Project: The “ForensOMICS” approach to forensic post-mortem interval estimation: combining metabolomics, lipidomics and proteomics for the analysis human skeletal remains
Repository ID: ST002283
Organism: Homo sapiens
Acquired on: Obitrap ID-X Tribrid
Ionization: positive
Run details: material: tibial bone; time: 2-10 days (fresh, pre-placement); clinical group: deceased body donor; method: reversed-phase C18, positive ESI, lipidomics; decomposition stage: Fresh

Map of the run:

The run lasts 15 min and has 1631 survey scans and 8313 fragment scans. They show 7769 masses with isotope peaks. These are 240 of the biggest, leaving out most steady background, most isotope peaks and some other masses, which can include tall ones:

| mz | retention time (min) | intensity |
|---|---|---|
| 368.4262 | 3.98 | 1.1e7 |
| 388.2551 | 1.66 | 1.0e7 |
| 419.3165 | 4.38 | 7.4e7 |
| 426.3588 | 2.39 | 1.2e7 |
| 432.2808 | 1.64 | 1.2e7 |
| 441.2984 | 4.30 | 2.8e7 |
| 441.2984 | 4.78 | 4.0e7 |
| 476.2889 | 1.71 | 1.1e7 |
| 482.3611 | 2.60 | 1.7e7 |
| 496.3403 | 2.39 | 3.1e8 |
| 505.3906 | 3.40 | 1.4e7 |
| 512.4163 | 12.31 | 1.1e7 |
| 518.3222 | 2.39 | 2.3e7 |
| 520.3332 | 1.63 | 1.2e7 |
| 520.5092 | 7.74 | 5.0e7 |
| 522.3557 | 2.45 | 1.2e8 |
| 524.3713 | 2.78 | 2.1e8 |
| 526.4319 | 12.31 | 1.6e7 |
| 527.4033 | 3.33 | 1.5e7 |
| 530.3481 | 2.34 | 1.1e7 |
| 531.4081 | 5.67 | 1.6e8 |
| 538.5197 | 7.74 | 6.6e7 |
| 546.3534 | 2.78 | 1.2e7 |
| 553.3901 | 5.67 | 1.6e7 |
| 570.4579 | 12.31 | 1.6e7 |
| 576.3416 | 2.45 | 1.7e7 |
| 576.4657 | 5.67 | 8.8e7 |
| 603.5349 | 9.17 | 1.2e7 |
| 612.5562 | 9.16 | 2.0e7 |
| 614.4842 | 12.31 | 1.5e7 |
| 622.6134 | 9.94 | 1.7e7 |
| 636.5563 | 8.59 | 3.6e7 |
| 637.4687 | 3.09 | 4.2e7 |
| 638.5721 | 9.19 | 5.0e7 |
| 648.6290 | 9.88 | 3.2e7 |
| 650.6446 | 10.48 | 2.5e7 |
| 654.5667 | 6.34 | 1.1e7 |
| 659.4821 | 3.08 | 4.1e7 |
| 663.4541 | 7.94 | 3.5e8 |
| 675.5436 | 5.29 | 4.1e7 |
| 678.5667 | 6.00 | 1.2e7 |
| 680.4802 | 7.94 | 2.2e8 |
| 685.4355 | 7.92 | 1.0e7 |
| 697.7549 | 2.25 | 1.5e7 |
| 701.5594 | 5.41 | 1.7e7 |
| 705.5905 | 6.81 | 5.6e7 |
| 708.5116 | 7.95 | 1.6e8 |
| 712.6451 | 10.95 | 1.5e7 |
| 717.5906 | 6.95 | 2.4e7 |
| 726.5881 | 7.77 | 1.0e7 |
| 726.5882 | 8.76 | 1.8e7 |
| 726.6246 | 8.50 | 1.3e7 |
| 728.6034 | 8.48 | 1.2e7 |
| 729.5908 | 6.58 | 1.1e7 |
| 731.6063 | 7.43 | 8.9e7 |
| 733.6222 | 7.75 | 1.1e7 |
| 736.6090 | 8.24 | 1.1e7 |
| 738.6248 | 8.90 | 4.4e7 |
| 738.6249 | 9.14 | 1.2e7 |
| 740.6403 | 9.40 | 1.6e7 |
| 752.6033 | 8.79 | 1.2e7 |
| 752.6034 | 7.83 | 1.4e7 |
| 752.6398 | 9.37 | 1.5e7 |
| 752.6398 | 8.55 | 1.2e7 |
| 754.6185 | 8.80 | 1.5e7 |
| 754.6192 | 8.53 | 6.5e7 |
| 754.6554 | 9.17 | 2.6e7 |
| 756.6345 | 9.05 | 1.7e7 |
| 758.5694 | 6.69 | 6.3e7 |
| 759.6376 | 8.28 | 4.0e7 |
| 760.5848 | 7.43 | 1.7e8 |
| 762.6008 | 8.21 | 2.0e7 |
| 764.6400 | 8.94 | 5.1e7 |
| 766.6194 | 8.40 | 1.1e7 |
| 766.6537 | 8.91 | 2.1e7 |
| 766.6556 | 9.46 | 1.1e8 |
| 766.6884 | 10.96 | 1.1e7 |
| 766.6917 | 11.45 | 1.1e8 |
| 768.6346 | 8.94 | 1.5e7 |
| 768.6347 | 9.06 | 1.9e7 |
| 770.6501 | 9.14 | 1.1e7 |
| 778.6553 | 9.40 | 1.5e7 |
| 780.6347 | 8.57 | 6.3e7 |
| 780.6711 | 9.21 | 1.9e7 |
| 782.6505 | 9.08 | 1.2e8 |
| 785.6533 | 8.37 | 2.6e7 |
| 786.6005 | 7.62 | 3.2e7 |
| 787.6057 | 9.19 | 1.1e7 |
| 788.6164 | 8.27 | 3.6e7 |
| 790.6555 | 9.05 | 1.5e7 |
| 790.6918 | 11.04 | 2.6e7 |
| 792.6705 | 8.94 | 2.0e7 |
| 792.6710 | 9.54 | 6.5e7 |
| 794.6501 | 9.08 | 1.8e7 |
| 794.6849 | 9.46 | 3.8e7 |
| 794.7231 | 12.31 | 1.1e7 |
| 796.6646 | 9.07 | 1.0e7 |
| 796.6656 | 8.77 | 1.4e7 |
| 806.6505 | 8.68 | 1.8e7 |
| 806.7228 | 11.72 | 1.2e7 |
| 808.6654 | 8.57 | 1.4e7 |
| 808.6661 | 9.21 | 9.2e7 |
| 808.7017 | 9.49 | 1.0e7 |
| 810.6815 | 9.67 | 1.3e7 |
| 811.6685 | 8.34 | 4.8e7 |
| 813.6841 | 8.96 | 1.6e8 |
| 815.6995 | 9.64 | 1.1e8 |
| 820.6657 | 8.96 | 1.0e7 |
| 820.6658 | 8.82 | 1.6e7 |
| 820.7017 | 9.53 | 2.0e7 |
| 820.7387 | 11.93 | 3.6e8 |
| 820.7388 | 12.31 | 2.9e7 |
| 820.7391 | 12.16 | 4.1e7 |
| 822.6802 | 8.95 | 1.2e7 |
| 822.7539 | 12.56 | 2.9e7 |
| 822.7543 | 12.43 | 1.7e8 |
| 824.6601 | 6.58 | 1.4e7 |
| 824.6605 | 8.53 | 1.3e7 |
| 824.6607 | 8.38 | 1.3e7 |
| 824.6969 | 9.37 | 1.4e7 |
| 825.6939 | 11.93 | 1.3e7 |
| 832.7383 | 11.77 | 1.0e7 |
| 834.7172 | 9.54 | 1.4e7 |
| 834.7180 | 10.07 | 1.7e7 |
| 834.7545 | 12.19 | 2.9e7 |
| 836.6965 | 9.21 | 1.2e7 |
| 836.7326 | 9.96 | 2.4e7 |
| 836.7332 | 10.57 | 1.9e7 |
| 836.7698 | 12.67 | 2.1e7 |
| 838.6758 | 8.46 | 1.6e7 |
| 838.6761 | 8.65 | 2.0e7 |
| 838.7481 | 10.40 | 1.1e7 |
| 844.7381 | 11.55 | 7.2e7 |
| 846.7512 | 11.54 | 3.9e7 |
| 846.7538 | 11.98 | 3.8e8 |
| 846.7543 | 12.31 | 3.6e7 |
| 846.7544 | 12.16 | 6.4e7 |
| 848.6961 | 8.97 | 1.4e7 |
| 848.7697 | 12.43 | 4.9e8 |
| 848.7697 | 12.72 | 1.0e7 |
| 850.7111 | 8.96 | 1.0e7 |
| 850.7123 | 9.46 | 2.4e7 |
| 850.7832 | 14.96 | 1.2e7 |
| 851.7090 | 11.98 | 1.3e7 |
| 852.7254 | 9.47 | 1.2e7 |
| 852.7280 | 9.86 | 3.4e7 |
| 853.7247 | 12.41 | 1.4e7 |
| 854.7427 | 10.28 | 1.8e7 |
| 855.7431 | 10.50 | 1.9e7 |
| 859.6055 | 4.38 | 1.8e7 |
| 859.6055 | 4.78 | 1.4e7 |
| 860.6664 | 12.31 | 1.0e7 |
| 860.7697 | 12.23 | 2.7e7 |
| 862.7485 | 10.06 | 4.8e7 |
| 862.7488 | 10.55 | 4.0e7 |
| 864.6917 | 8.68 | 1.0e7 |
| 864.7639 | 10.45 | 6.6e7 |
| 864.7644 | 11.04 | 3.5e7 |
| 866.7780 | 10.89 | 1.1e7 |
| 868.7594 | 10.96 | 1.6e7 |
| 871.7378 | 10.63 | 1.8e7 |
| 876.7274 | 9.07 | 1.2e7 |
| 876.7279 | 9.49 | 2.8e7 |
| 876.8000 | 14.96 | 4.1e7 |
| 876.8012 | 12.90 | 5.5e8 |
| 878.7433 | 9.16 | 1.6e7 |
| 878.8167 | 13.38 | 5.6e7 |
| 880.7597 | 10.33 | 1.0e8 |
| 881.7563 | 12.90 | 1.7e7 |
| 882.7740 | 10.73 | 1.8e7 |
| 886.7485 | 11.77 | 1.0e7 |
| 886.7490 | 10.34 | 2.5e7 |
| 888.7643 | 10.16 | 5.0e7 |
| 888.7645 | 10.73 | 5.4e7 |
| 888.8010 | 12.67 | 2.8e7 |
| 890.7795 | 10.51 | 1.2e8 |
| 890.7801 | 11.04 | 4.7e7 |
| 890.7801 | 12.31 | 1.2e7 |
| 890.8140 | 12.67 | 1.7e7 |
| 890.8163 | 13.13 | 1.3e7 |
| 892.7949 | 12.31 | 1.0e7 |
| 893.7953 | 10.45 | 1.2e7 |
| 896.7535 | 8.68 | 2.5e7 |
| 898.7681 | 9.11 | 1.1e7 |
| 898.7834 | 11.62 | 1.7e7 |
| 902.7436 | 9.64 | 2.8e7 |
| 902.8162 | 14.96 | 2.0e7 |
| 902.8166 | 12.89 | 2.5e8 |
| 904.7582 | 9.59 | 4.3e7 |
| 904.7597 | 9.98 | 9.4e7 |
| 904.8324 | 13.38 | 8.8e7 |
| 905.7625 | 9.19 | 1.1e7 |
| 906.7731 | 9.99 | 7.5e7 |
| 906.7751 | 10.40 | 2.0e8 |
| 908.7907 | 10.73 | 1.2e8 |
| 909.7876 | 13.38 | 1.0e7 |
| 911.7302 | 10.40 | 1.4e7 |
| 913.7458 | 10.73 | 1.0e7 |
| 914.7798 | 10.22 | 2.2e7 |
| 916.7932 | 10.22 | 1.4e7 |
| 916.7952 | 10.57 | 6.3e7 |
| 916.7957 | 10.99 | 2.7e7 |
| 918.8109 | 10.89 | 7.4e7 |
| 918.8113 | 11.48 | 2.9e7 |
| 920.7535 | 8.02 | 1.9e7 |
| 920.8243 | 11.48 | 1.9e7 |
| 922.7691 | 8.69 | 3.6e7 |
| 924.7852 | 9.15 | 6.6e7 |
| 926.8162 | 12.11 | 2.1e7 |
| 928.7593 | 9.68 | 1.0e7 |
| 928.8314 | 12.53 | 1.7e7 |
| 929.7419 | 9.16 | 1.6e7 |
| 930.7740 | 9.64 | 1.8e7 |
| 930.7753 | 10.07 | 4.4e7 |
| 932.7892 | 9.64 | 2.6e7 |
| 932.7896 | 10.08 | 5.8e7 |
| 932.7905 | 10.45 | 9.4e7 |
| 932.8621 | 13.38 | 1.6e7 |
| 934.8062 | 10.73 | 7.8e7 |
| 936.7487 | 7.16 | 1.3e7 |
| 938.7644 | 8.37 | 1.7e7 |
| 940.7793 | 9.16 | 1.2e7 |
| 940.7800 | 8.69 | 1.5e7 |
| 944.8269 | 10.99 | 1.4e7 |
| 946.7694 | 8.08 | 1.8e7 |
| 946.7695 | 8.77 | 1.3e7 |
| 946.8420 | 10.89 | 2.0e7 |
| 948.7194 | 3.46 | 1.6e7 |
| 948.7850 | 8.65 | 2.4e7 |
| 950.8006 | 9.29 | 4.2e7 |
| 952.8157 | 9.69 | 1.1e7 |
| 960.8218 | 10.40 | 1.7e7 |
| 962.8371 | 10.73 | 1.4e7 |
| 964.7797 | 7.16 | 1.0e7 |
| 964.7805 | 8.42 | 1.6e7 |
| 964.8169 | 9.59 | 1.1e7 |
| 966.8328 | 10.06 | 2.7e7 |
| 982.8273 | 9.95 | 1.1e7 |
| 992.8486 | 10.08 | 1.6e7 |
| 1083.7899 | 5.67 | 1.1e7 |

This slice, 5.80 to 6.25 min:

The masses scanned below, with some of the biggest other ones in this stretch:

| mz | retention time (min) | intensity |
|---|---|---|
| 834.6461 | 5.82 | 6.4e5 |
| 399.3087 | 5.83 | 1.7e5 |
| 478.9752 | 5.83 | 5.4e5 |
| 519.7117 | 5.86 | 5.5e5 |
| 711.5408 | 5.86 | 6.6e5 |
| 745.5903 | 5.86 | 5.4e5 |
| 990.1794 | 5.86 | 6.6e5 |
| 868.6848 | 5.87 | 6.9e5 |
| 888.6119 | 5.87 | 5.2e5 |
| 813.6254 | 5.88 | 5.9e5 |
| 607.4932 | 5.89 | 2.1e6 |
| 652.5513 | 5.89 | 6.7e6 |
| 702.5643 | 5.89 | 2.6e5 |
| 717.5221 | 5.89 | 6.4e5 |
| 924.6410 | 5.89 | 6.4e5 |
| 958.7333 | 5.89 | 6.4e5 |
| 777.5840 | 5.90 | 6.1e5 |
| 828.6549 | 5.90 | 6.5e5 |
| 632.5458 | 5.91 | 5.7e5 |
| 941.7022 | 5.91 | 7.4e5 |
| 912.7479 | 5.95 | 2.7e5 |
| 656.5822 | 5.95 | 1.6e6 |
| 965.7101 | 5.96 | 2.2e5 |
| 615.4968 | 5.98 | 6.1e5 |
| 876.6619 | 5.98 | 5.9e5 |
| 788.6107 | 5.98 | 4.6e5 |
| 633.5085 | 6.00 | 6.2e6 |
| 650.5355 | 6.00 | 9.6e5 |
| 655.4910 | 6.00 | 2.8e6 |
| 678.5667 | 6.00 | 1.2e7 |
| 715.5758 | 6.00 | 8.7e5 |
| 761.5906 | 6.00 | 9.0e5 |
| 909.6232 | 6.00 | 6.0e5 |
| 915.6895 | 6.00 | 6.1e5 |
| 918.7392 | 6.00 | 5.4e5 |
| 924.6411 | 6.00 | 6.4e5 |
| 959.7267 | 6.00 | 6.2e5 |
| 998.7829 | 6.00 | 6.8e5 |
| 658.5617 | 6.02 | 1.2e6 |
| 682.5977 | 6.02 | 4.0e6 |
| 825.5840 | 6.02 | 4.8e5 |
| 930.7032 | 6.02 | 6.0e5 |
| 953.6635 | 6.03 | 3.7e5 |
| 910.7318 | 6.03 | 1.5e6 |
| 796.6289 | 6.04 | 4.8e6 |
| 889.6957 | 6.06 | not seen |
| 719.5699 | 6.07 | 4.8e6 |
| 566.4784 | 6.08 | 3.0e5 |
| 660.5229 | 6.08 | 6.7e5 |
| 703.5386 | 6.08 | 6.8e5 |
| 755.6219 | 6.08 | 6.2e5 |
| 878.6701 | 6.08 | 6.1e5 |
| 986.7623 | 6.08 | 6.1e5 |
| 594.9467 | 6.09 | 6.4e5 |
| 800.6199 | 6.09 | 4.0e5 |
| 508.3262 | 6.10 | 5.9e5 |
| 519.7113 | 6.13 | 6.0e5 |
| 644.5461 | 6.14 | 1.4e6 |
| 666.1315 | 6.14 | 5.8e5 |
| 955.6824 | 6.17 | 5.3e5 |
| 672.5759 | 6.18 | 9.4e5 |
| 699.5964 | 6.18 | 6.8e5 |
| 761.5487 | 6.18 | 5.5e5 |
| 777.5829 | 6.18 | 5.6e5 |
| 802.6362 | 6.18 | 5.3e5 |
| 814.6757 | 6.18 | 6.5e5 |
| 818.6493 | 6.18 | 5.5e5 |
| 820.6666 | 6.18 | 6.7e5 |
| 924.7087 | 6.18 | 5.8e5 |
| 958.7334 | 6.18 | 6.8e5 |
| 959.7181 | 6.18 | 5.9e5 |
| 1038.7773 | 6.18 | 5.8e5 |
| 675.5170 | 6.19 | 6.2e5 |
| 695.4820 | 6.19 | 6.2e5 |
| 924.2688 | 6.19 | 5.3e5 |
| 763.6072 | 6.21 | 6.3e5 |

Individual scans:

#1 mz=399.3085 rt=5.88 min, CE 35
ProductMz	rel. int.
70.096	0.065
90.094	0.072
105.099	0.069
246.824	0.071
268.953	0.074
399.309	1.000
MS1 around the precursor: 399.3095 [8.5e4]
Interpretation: Best ion formula, uncertain: C21H44NaO5+. Another ion of the same compound would help confirm this.

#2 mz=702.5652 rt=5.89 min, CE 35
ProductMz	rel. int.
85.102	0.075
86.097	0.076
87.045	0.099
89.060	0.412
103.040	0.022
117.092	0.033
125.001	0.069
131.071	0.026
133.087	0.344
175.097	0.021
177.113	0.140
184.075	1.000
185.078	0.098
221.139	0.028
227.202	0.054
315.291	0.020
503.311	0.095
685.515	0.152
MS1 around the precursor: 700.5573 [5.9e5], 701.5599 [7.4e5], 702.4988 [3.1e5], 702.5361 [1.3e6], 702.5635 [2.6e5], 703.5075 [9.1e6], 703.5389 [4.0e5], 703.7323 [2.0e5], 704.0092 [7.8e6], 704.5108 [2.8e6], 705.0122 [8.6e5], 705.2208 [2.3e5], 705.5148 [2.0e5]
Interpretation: Fragments with one fitting formula: 89.060 C4H9O2+, 87.045 C4H7O2+, 86.097 C5H12N+, 85.102 C6H13+. Formula: undetermined. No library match. The spectrum may be mixed.

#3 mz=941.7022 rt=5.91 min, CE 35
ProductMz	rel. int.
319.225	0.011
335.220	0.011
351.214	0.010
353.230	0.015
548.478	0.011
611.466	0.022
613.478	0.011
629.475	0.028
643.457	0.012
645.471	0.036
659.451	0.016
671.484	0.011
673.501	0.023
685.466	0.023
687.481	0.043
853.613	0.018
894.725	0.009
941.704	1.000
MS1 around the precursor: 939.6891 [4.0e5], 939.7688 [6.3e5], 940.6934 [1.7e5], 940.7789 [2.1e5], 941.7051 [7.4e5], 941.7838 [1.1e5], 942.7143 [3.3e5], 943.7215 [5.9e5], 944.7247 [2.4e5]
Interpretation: Formula: undetermined. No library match.

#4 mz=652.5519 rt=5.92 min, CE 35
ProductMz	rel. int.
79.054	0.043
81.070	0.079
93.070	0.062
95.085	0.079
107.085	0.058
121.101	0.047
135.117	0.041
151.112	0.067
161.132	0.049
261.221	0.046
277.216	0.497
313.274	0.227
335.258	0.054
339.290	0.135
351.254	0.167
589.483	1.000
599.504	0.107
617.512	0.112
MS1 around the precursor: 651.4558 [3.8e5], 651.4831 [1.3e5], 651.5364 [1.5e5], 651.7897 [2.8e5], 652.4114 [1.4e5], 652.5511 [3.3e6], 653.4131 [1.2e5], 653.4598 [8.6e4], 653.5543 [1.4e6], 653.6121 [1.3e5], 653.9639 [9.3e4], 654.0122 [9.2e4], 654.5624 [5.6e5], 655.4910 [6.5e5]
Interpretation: Ion C39H74NO6+, likely [M+NH4]+ of C39H70O6; structure open.
Peak assignments:
  m/z 79.054 C6H7+
  m/z 81.070 C6H9+
  m/z 93.070 C7H9+
  m/z 95.085 C7H11+
  m/z 107.085 C8H11+
  m/z 121.101 C9H13+
  m/z 135.117 C10H15+
  m/z 151.112 C10H15O+
  m/z 161.132 C12H17+
  m/z 261.221 C18H29O+
  m/z 277.216 C18H29O2+
  m/z 313.274 C19H37O3+
  m/z 335.258 C21H35O3+
  m/z 339.290 C21H39O3+
  m/z 351.254 C21H35O4+
  m/z 589.483 C37H65O5+
  m/z 599.504 C39H67O4+ (2 H2O + NH3 lost)
  m/z 617.512 C39H69O5+ (H2O + NH3 lost)

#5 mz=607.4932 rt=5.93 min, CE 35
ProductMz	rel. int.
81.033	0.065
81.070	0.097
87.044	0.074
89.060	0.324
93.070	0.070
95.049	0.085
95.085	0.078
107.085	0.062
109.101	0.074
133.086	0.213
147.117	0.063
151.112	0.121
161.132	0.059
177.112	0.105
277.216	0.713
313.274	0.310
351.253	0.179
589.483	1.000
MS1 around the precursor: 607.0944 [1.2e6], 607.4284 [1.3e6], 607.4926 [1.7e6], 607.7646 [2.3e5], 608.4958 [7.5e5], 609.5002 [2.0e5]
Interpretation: Best ion formula, uncertain: C37H67O6+. The spectrum may be mixed.
Peak assignments:
  m/z 81.033 C5H5O+
  m/z 81.070 C6H9+
  m/z 87.044 C4H7O2+
  m/z 93.070 C7H9+
  m/z 95.049 C6H7O+
  m/z 95.085 C7H11+
  m/z 107.085 C8H11+
  m/z 109.101 C8H13+
  m/z 147.117 C11H15+
  m/z 151.112 C10H15O+
  m/z 161.132 C12H17+
  m/z 277.216 C18H29O2+
  m/z 313.274 C19H37O3+
  m/z 351.253 C21H35O4+
  m/z 589.483 C37H65O5+ (H2O lost)

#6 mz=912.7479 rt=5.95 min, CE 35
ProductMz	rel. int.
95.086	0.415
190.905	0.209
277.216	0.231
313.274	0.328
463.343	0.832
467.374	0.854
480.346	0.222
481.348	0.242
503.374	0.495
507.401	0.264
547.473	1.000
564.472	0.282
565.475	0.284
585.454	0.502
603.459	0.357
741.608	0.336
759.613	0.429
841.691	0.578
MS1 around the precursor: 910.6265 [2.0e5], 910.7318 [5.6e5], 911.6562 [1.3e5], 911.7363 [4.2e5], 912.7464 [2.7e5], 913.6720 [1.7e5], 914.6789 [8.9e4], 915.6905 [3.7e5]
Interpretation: Fragments with one fitting formula: 95.086 C7H11+. Formula: undetermined. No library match.

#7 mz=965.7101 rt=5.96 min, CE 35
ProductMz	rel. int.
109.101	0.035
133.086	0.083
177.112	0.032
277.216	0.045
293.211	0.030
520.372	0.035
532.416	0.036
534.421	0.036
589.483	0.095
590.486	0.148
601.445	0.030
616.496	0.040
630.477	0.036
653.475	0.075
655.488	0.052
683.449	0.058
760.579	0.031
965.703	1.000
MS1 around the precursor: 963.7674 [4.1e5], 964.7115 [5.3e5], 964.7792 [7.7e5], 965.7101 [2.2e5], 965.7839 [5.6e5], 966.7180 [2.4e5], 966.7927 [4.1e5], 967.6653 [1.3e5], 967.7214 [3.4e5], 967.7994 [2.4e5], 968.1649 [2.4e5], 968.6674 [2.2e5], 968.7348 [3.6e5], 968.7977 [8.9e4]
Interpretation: Fragments with one fitting formula: 109.101 C8H13+. Formula: undetermined. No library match. The spectrum may be mixed.

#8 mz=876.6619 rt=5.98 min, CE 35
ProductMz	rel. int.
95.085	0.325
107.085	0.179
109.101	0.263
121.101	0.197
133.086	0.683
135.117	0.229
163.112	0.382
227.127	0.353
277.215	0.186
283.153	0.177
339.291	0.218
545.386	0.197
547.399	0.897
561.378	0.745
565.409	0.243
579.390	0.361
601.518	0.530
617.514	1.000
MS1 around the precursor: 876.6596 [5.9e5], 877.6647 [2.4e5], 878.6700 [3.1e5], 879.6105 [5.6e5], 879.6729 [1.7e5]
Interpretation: Best ion formula, uncertain: C44H94NO15+. This spectrum alone may not be enough to confirm it.
Peak assignments:
  m/z 95.085 C7H11+
  m/z 107.085 C8H11+
  m/z 109.101 C8H13+
  m/z 121.101 C9H13+
  m/z 135.117 C10H15+
  m/z 163.112 C11H15O+
  m/z 227.127 C12H19O4+
  m/z 277.215 C18H29O2+
  m/z 283.153 C15H23O5+
  m/z 339.291 C24H37N+•

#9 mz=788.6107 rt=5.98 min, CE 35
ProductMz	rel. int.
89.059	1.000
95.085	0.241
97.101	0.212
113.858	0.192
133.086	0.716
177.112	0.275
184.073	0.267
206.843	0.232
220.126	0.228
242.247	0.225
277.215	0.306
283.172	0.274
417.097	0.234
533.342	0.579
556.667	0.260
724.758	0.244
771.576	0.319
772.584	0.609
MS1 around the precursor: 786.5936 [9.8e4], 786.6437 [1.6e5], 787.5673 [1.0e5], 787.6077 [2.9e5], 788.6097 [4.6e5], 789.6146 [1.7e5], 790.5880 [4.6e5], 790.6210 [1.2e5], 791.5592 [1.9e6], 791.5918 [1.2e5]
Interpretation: Best ion formula, uncertain: C40H86NO13+.

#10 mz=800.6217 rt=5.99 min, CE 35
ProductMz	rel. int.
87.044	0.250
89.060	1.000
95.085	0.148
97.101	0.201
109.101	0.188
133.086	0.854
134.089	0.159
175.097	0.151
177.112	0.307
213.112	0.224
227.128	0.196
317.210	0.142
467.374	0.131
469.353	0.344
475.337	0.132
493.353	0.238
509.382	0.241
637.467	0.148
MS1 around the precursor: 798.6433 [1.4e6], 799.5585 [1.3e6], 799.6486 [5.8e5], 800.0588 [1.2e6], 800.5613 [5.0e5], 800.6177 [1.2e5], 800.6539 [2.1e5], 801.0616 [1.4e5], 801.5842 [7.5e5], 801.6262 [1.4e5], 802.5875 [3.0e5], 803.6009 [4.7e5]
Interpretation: Fragments with one fitting formula: 109.101 C8H13+, 97.101 C7H13+, 95.085 C7H11+, 89.060 C4H9O2+, 87.044 C4H7O2+. Formula: undetermined. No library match. The spectrum may be mixed.

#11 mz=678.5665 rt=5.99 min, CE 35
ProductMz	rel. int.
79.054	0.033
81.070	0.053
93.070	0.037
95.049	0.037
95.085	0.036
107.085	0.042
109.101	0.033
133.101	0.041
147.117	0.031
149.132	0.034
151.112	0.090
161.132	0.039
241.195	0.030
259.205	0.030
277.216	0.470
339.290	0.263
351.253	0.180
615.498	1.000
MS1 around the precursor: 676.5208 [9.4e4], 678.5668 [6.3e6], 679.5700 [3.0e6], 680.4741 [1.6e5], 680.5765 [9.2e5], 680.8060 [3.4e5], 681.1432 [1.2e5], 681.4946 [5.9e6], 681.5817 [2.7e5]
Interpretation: Ion C41H76NO6+, likely [M+NH4]+ of C41H72O6; structure open. Likely class: Glycerolipids.
Peak assignments:
  m/z 81.070 C6H9+
  m/z 107.085 C8H11+
  m/z 151.112 C10H15O+
  m/z 277.216 C18H29O2+
  m/z 339.290 C21H39O3+
  m/z 351.253 C21H35O4+
  m/z 615.498 C39H67O5+

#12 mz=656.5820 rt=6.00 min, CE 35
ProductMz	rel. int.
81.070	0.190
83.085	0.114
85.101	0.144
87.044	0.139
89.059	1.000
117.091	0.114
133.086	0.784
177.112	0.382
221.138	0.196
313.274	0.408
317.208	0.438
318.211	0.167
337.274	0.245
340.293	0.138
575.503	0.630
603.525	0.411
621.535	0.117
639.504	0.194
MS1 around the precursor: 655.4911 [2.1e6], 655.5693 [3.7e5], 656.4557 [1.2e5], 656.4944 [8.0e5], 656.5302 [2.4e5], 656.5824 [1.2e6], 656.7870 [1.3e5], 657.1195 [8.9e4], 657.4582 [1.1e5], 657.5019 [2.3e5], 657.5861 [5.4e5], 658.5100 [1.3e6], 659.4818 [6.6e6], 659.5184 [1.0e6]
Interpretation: Best ion formula, uncertain: C39H78NO6+. The spectrum may be mixed.
Peak assignments:
  m/z 81.070 C6H9+
  m/z 83.085 C6H11+
  m/z 85.101 C6H13+
  m/z 87.044 C4H7O2+
  m/z 117.091 C6H13O2+
  m/z 313.274 C19H37O3+
  m/z 337.274 C21H37O3+
  m/z 575.503 C37H67O4+

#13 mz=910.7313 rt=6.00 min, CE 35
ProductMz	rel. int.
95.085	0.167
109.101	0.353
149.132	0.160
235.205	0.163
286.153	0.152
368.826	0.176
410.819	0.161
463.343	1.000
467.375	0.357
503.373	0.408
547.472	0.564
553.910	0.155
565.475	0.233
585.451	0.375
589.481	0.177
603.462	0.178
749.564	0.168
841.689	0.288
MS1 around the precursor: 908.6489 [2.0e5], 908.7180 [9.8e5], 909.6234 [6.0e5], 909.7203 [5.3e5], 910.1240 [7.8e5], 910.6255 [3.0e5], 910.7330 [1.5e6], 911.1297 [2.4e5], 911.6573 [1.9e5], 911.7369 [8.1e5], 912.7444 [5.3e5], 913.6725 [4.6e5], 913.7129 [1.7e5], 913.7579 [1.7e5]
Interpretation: Fragments with one fitting formula: 149.132 C11H17+, 109.101 C8H13+, 95.085 C7H11+. Formula: undetermined. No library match.

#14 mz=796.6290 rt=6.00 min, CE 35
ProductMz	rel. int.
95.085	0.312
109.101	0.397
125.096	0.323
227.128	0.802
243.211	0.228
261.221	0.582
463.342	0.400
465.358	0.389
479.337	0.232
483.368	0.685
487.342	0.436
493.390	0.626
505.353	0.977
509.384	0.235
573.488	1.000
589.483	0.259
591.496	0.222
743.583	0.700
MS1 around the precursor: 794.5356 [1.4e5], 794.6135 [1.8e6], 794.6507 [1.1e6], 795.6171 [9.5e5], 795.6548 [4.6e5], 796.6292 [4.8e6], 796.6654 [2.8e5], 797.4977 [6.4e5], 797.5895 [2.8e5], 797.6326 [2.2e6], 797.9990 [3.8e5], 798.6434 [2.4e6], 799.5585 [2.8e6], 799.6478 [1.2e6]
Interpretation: Best ion formula, uncertain: C46H86NO9+.
Peak assignments:
  m/z 95.085 C7H11+
  m/z 109.101 C8H13+
  m/z 125.096 C8H13O+
  m/z 227.128 C12H19O4+
  m/z 243.211 C18H27+
  m/z 261.221 C18H29O+
  m/z 463.342 C28H47O5+
  m/z 465.358 C28H49O5+
  m/z 479.337 C28H47O6+
  m/z 483.368 C28H51O6+
  m/z 493.390 C30H53O5+
  m/z 509.384 C30H53O6+
  m/z 573.488 C37H65O4+
  m/z 589.483 C37H65O5+
  m/z 591.496 C37H67O5+
  m/z 743.583 C46H79O7+ (2 H2O + NH3 lost)

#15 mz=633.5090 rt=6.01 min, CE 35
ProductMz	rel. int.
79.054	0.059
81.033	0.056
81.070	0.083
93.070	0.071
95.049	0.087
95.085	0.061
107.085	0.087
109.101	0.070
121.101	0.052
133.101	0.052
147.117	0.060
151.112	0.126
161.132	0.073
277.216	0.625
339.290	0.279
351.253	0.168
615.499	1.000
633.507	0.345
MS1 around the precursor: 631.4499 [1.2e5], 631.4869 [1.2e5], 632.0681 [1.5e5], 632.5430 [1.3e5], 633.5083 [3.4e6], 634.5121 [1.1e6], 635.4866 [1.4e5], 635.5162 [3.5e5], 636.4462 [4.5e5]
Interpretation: Best ion formula, uncertain: C39H69O6+.
Peak assignments:
  m/z 79.054 C6H7+
  m/z 81.033 C5H5O+
  m/z 81.070 C6H9+
  m/z 93.070 C7H9+
  m/z 95.049 C6H7O+
  m/z 95.085 C7H11+
  m/z 107.085 C8H11+
  m/z 109.101 C8H13+
  m/z 121.101 C9H13+
  m/z 147.117 C11H15+
  m/z 151.112 C10H15O+
  m/z 161.132 C12H17+
  m/z 277.216 C18H29O2+
  m/z 339.290 C21H39O3+
  m/z 351.253 C21H35O4+
  m/z 615.499 C39H67O5+ (H2O lost)
  m/z 633.507 precursor

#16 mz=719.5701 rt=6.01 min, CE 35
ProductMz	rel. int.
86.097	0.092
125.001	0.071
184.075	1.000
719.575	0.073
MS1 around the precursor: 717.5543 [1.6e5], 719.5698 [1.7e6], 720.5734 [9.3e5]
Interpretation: Ion C39H80N2O7P+, likely [M+H]+ of C39H79N2O7P; structure open.
Peak assignments:
  m/z 86.097 C5H12N+
  m/z 125.001 C2H6O4P+
  m/z 719.575 precursor

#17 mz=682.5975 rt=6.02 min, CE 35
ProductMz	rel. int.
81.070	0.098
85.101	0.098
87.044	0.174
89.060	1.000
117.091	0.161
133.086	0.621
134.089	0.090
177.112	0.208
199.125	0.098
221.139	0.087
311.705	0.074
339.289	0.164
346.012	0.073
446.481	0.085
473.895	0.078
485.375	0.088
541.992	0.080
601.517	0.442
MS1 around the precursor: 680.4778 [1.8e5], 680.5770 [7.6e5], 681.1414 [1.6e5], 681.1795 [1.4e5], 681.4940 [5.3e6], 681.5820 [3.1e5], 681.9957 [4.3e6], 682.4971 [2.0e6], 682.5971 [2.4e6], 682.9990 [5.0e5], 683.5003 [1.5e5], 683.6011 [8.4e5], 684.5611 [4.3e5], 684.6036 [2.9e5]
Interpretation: Best ion formula, uncertain: C41H80NO6+. The spectrum may be mixed.
Peak assignments:
  m/z 81.070 C6H9+
  m/z 85.101 C6H13+
  m/z 87.044 C4H7O2+
  m/z 117.091 C6H13O2+
  m/z 339.289 C21H39O3+
  m/z 601.517 C39H69O4+

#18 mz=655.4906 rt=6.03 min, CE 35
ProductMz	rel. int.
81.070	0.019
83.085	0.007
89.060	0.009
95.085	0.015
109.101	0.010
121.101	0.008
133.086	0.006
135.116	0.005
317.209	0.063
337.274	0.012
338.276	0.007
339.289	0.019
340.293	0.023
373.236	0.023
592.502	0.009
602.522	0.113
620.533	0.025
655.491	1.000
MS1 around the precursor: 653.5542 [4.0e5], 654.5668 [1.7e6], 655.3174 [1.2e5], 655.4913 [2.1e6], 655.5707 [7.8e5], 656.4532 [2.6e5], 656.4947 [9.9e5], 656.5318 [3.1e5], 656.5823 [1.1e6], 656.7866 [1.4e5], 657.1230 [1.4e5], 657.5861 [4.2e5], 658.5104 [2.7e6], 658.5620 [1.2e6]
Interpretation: Comes out with scan 15, and together they fit one molecule, C39H68O6, as [M+H]+ there and [M+Na]+ here. That would make the ion C39H68NaO6+.

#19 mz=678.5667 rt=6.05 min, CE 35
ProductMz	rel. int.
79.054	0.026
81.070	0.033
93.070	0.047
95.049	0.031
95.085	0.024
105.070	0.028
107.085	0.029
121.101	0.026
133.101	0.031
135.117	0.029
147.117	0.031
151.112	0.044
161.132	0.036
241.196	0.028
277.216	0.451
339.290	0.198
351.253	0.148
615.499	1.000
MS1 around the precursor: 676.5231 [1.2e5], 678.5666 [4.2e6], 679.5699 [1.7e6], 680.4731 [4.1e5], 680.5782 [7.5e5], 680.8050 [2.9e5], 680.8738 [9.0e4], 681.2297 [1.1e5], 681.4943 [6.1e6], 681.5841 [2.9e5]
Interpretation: Ion C41H76NO6+, likely [M+NH4]+ of C41H72O6; structure open. Likely class: Glycerolipids.
Peak assignments:
  m/z 93.070 C7H9+
  m/z 151.112 C10H15O+
  m/z 277.216 C18H29O2+
  m/z 339.290 C21H39O3+
  m/z 351.253 C21H35O4+
  m/z 615.499 C39H67O5+

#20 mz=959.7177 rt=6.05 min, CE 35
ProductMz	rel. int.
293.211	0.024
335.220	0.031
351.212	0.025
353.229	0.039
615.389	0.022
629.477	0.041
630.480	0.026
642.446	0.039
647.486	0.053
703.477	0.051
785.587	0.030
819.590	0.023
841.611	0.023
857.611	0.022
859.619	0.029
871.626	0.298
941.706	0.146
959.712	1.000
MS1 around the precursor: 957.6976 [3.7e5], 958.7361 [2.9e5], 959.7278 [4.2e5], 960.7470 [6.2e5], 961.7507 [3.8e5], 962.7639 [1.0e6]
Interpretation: Best ion formula, uncertain: C55H100NaO11+.
Peak assignments:
  m/z 293.211 C18H29O3+
  m/z 351.212 C18H32NaO5+
  m/z 353.229 C18H34NaO5+
  m/z 615.389 C34H56NaO8+
  m/z 642.446 C37H63NaO7+•
  m/z 703.477 C39H68NaO9+
  m/z 785.587 C46H82NaO8+
  m/z 841.611 C49H86NaO9+
  m/z 857.611 C49H86NaO10+
  m/z 871.626 C50H88NaO10+ (C5H12O lost)
  m/z 941.706 C55H98NaO10+ (H2O lost)
  m/z 959.712 precursor

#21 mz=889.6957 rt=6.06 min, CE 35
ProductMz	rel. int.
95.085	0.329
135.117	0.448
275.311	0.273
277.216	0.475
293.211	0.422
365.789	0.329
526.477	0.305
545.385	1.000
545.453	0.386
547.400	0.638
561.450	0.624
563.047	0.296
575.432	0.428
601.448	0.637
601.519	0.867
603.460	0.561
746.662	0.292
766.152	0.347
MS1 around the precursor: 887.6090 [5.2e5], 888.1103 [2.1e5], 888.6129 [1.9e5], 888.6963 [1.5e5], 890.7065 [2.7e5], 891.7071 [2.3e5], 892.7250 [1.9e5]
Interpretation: Fragments with one fitting formula: 135.117 C10H15+, 95.085 C7H11+. Formula: undetermined. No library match.

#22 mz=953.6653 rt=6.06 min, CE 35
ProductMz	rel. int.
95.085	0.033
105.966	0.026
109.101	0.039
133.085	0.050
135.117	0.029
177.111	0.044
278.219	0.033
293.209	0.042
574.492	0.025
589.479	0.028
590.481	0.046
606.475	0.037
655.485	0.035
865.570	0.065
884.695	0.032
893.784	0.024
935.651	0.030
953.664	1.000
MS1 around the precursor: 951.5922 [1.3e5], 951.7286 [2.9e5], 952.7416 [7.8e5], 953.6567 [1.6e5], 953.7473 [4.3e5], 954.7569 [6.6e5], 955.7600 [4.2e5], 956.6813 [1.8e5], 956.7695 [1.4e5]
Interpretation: Precursor loses H2O to 935.651. Fragments with one fitting formula: 135.117 C10H15+, 109.101 C8H13+, 95.085 C7H11+. Formula: undetermined. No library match. The spectrum may be mixed.

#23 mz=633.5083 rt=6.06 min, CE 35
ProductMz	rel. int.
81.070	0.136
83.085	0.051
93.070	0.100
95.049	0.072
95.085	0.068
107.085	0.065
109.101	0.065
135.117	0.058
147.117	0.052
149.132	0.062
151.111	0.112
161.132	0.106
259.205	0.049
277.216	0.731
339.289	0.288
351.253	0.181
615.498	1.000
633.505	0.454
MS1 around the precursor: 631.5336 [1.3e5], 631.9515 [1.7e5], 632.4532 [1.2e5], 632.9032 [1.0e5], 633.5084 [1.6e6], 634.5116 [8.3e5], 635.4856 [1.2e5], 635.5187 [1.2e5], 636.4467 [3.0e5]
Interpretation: Best ion formula, uncertain: C39H69O6+.
Peak assignments:
  m/z 81.070 C6H9+
  m/z 83.085 C6H11+
  m/z 93.070 C7H9+
  m/z 95.049 C6H7O+
  m/z 95.085 C7H11+
  m/z 107.085 C8H11+
  m/z 109.101 C8H13+
  m/z 135.117 C10H15+
  m/z 147.117 C11H15+
  m/z 149.132 C11H17+
  m/z 151.111 C10H15O+
  m/z 161.132 C12H17+
  m/z 259.205 C18H27O+
  m/z 277.216 C18H29O2+
  m/z 339.289 C21H39O3+
  m/z 351.253 C21H35O4+
  m/z 615.498 C39H67O5+ (H2O lost)
  m/z 633.505 precursor

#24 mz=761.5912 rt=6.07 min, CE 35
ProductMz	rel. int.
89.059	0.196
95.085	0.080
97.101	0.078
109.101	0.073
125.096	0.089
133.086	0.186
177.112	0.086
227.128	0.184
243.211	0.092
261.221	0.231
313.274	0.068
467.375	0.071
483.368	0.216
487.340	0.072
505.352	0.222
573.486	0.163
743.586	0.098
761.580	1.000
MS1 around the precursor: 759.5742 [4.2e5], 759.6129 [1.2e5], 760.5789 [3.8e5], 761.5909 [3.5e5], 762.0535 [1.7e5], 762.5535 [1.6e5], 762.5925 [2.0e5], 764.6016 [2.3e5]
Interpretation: Fragments with one fitting formula: 125.096 C8H13O+, 109.101 C8H13+, 97.101 C7H13+, 95.085 C7H11+, 89.059 C4H9O2+. Formula: undetermined. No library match.

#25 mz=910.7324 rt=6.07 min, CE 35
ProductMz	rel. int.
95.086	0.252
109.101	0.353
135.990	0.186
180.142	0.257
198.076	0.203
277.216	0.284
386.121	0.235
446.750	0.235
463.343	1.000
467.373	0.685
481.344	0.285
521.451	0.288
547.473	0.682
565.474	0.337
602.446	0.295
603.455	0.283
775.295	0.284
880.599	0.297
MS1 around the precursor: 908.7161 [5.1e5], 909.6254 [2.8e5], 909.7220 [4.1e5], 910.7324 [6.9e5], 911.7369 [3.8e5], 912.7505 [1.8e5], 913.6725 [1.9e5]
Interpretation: Fragments with one fitting formula: 109.101 C8H13+, 95.086 C7H11+. Formula: undetermined. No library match.

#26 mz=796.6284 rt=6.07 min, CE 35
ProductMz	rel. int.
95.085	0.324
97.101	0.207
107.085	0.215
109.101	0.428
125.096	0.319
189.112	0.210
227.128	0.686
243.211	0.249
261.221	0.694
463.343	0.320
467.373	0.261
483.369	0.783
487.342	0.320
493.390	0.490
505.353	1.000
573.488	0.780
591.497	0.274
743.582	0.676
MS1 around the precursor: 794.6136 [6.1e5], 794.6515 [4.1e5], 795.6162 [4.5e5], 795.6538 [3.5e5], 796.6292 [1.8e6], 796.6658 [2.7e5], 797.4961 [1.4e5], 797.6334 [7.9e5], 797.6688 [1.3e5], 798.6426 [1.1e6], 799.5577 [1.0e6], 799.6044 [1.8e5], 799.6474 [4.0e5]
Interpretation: Best ion formula, uncertain: C46H86NO9+.
Peak assignments:
  m/z 95.085 C7H11+
  m/z 97.101 C7H13+
  m/z 107.085 C8H11+
  m/z 109.101 C8H13+
  m/z 125.096 C8H13O+
  m/z 189.112 C9H17O4+
  m/z 227.128 C12H19O4+
  m/z 243.211 C18H27+
  m/z 261.221 C18H29O+
  m/z 463.343 C28H47O5+
  m/z 467.373 C28H51O5+
  m/z 483.369 C28H51O6+
  m/z 493.390 C30H53O5+
  m/z 573.488 C37H65O4+
  m/z 591.497 C37H67O5+
  m/z 743.582 C46H79O7+ (2 H2O + NH3 lost)

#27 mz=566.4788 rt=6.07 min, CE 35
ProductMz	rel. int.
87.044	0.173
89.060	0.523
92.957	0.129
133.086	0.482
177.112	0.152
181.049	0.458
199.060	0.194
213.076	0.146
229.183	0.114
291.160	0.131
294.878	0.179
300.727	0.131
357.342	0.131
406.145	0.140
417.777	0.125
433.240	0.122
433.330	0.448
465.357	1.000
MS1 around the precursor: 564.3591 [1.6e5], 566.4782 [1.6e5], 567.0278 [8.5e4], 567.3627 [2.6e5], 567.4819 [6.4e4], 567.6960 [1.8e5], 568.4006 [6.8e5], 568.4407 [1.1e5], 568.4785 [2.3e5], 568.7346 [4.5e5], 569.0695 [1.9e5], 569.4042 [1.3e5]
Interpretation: Best ion formula, uncertain: C34H64NO5+.
Peak assignments:
  m/z 87.044 C4H7O2+
  m/z 181.049 C9H9O4+
  m/z 199.060 C9H11O5+
  m/z 213.076 C10H13O5+
  m/z 229.183 C16H23N+•
  m/z 291.160 C17H23O4+
  m/z 465.357 C28H49O5+

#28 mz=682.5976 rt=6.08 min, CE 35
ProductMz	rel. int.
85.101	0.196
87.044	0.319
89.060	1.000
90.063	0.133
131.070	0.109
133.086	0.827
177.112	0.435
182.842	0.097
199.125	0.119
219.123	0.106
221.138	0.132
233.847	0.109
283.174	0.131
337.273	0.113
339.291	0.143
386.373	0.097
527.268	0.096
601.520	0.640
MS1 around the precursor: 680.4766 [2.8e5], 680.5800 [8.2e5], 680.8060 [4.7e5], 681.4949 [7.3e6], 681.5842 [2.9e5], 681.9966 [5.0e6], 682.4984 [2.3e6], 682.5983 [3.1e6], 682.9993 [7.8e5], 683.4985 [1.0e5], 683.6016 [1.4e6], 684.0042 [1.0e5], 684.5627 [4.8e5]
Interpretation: Best ion formula, uncertain: C41H80NO6+. The spectrum may be mixed.
Peak assignments:
  m/z 85.101 C6H13+
  m/z 87.044 C4H7O2+
  m/z 131.070 C6H11O3+
  m/z 219.123 C10H19O5+
  m/z 337.273 C21H37O3+
  m/z 339.291 C24H37N+•
  m/z 601.520 C39H69O4+

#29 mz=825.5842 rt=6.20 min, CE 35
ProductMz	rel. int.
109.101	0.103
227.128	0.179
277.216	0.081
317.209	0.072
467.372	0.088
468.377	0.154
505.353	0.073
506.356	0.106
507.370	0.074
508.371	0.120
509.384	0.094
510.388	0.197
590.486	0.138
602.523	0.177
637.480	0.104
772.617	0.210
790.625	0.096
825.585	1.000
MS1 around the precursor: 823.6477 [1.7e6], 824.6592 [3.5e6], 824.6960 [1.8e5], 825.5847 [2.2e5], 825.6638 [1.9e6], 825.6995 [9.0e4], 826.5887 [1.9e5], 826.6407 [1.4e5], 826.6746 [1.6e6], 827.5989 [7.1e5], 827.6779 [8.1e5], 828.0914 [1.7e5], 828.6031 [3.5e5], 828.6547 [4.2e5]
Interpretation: Fragments with one fitting formula: 109.101 C8H13+. Formula: undetermined. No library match. The spectrum may be mixed.

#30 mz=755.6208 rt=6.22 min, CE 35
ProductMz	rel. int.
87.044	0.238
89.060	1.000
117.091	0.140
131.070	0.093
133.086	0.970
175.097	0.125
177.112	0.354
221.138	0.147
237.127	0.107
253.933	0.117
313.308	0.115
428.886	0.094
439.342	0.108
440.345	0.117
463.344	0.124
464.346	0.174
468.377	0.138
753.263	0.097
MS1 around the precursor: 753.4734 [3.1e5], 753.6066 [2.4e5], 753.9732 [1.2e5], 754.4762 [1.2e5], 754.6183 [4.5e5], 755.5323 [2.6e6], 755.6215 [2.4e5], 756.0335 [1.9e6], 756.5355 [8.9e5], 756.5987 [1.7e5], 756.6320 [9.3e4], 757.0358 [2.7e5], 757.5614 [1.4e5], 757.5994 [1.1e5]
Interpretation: Fragments with one fitting formula: 117.091 C6H13O2+, 89.060 C4H9O2+, 87.044 C4H7O2+. Formula: undetermined. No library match. The spectrum may be mixed.

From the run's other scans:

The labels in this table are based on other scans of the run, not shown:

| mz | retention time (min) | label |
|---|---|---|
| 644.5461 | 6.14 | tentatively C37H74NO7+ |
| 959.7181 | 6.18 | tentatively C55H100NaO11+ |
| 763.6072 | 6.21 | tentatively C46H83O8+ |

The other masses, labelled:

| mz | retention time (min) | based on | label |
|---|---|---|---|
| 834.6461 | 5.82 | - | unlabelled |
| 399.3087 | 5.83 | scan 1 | tentatively C21H44NaO5+ |
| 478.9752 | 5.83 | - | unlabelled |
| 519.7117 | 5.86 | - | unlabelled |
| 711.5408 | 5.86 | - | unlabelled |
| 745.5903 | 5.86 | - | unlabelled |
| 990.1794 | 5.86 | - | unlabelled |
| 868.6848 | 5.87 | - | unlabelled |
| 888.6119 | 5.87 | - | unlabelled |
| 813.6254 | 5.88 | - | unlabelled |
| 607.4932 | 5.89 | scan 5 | tentatively C37H67O6+ (the spectrum may be mixed) |
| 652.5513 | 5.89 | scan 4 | probably C39H70O6 [M+NH4]+ |
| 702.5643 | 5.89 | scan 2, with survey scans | probably an isotope peak of 701.5597 |
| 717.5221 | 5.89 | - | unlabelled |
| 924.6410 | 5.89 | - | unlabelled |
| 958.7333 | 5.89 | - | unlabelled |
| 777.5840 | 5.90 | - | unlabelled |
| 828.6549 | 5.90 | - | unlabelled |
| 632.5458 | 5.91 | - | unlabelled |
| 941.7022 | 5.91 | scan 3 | unlabelled |
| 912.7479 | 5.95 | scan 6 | unlabelled |
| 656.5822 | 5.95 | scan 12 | tentatively C39H78NO6+ (the spectrum may be mixed) |
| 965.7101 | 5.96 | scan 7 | unlabelled |
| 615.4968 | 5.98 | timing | probably an in-source fragment of the molecule that gives 678.5667 (C41H72O6) |
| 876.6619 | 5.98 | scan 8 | tentatively C44H94NO15+ |
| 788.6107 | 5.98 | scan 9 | tentatively C40H86NO13+ |
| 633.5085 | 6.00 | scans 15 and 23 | tentatively C39H69O6+, which with 655.4910 and 650.5355 fits [M+H]+ of C39H68O6 |
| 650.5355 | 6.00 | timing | probably [M+NH4]+ of the molecule that gives 633.5085 (tentatively C39H68O6) |
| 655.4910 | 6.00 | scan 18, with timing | probably [M+Na]+ of the molecule that gives 633.5085 (tentatively C39H68O6) |
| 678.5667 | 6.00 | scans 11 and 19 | probably C41H72O6 [M+NH4]+ |
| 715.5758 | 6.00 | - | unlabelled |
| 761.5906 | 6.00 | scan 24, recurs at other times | unlabelled (perhaps background, or a peak's tail) |
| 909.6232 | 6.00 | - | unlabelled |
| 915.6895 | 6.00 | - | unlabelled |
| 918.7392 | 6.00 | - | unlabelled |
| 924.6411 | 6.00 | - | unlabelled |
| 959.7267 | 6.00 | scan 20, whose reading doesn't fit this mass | unlabelled |
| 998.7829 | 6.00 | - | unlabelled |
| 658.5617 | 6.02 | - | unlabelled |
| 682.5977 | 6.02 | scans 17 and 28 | tentatively C41H80NO6+ (the spectrum may be mixed) |
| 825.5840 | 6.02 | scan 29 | unlabelled |
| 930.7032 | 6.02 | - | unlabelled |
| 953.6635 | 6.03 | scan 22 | unlabelled |
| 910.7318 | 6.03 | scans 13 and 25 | unlabelled |
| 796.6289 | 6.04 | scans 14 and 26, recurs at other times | tentatively C46H86NO9+ (perhaps background, or a peak's tail) |
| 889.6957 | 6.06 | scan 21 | unlabelled |
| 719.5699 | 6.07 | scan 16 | probably C39H79N2O7P [M+H]+ |
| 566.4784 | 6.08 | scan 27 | tentatively C34H64NO5+ |
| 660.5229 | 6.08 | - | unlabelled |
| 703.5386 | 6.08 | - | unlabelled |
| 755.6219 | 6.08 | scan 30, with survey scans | probably an isotope peak of 754.6183 |
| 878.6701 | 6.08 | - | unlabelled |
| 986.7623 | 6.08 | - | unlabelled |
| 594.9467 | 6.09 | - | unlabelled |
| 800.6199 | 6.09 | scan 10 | unlabelled |
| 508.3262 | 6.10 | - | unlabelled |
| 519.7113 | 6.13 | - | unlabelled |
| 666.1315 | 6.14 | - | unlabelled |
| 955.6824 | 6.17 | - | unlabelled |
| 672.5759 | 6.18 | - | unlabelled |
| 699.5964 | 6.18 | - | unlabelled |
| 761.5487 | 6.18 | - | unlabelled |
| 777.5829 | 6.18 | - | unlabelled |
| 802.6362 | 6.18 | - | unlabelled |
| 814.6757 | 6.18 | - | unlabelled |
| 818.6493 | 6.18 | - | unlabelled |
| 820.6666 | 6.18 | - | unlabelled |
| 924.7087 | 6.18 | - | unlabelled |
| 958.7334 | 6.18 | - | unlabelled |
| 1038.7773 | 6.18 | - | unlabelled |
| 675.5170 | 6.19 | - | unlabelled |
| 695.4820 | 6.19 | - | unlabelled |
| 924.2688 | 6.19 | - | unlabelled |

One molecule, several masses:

- At 6.00 min, 2 masses probably come from one molecule, C41H72O6: 678.5667 [M+NH4]+ and 615.4968 fragment.
- At 6.00 min, 3 masses probably come from one molecule, C39H68O6: 633.5085 [M+H]+, 655.4910 [M+Na]+ and 650.5355 [M+NH4]+.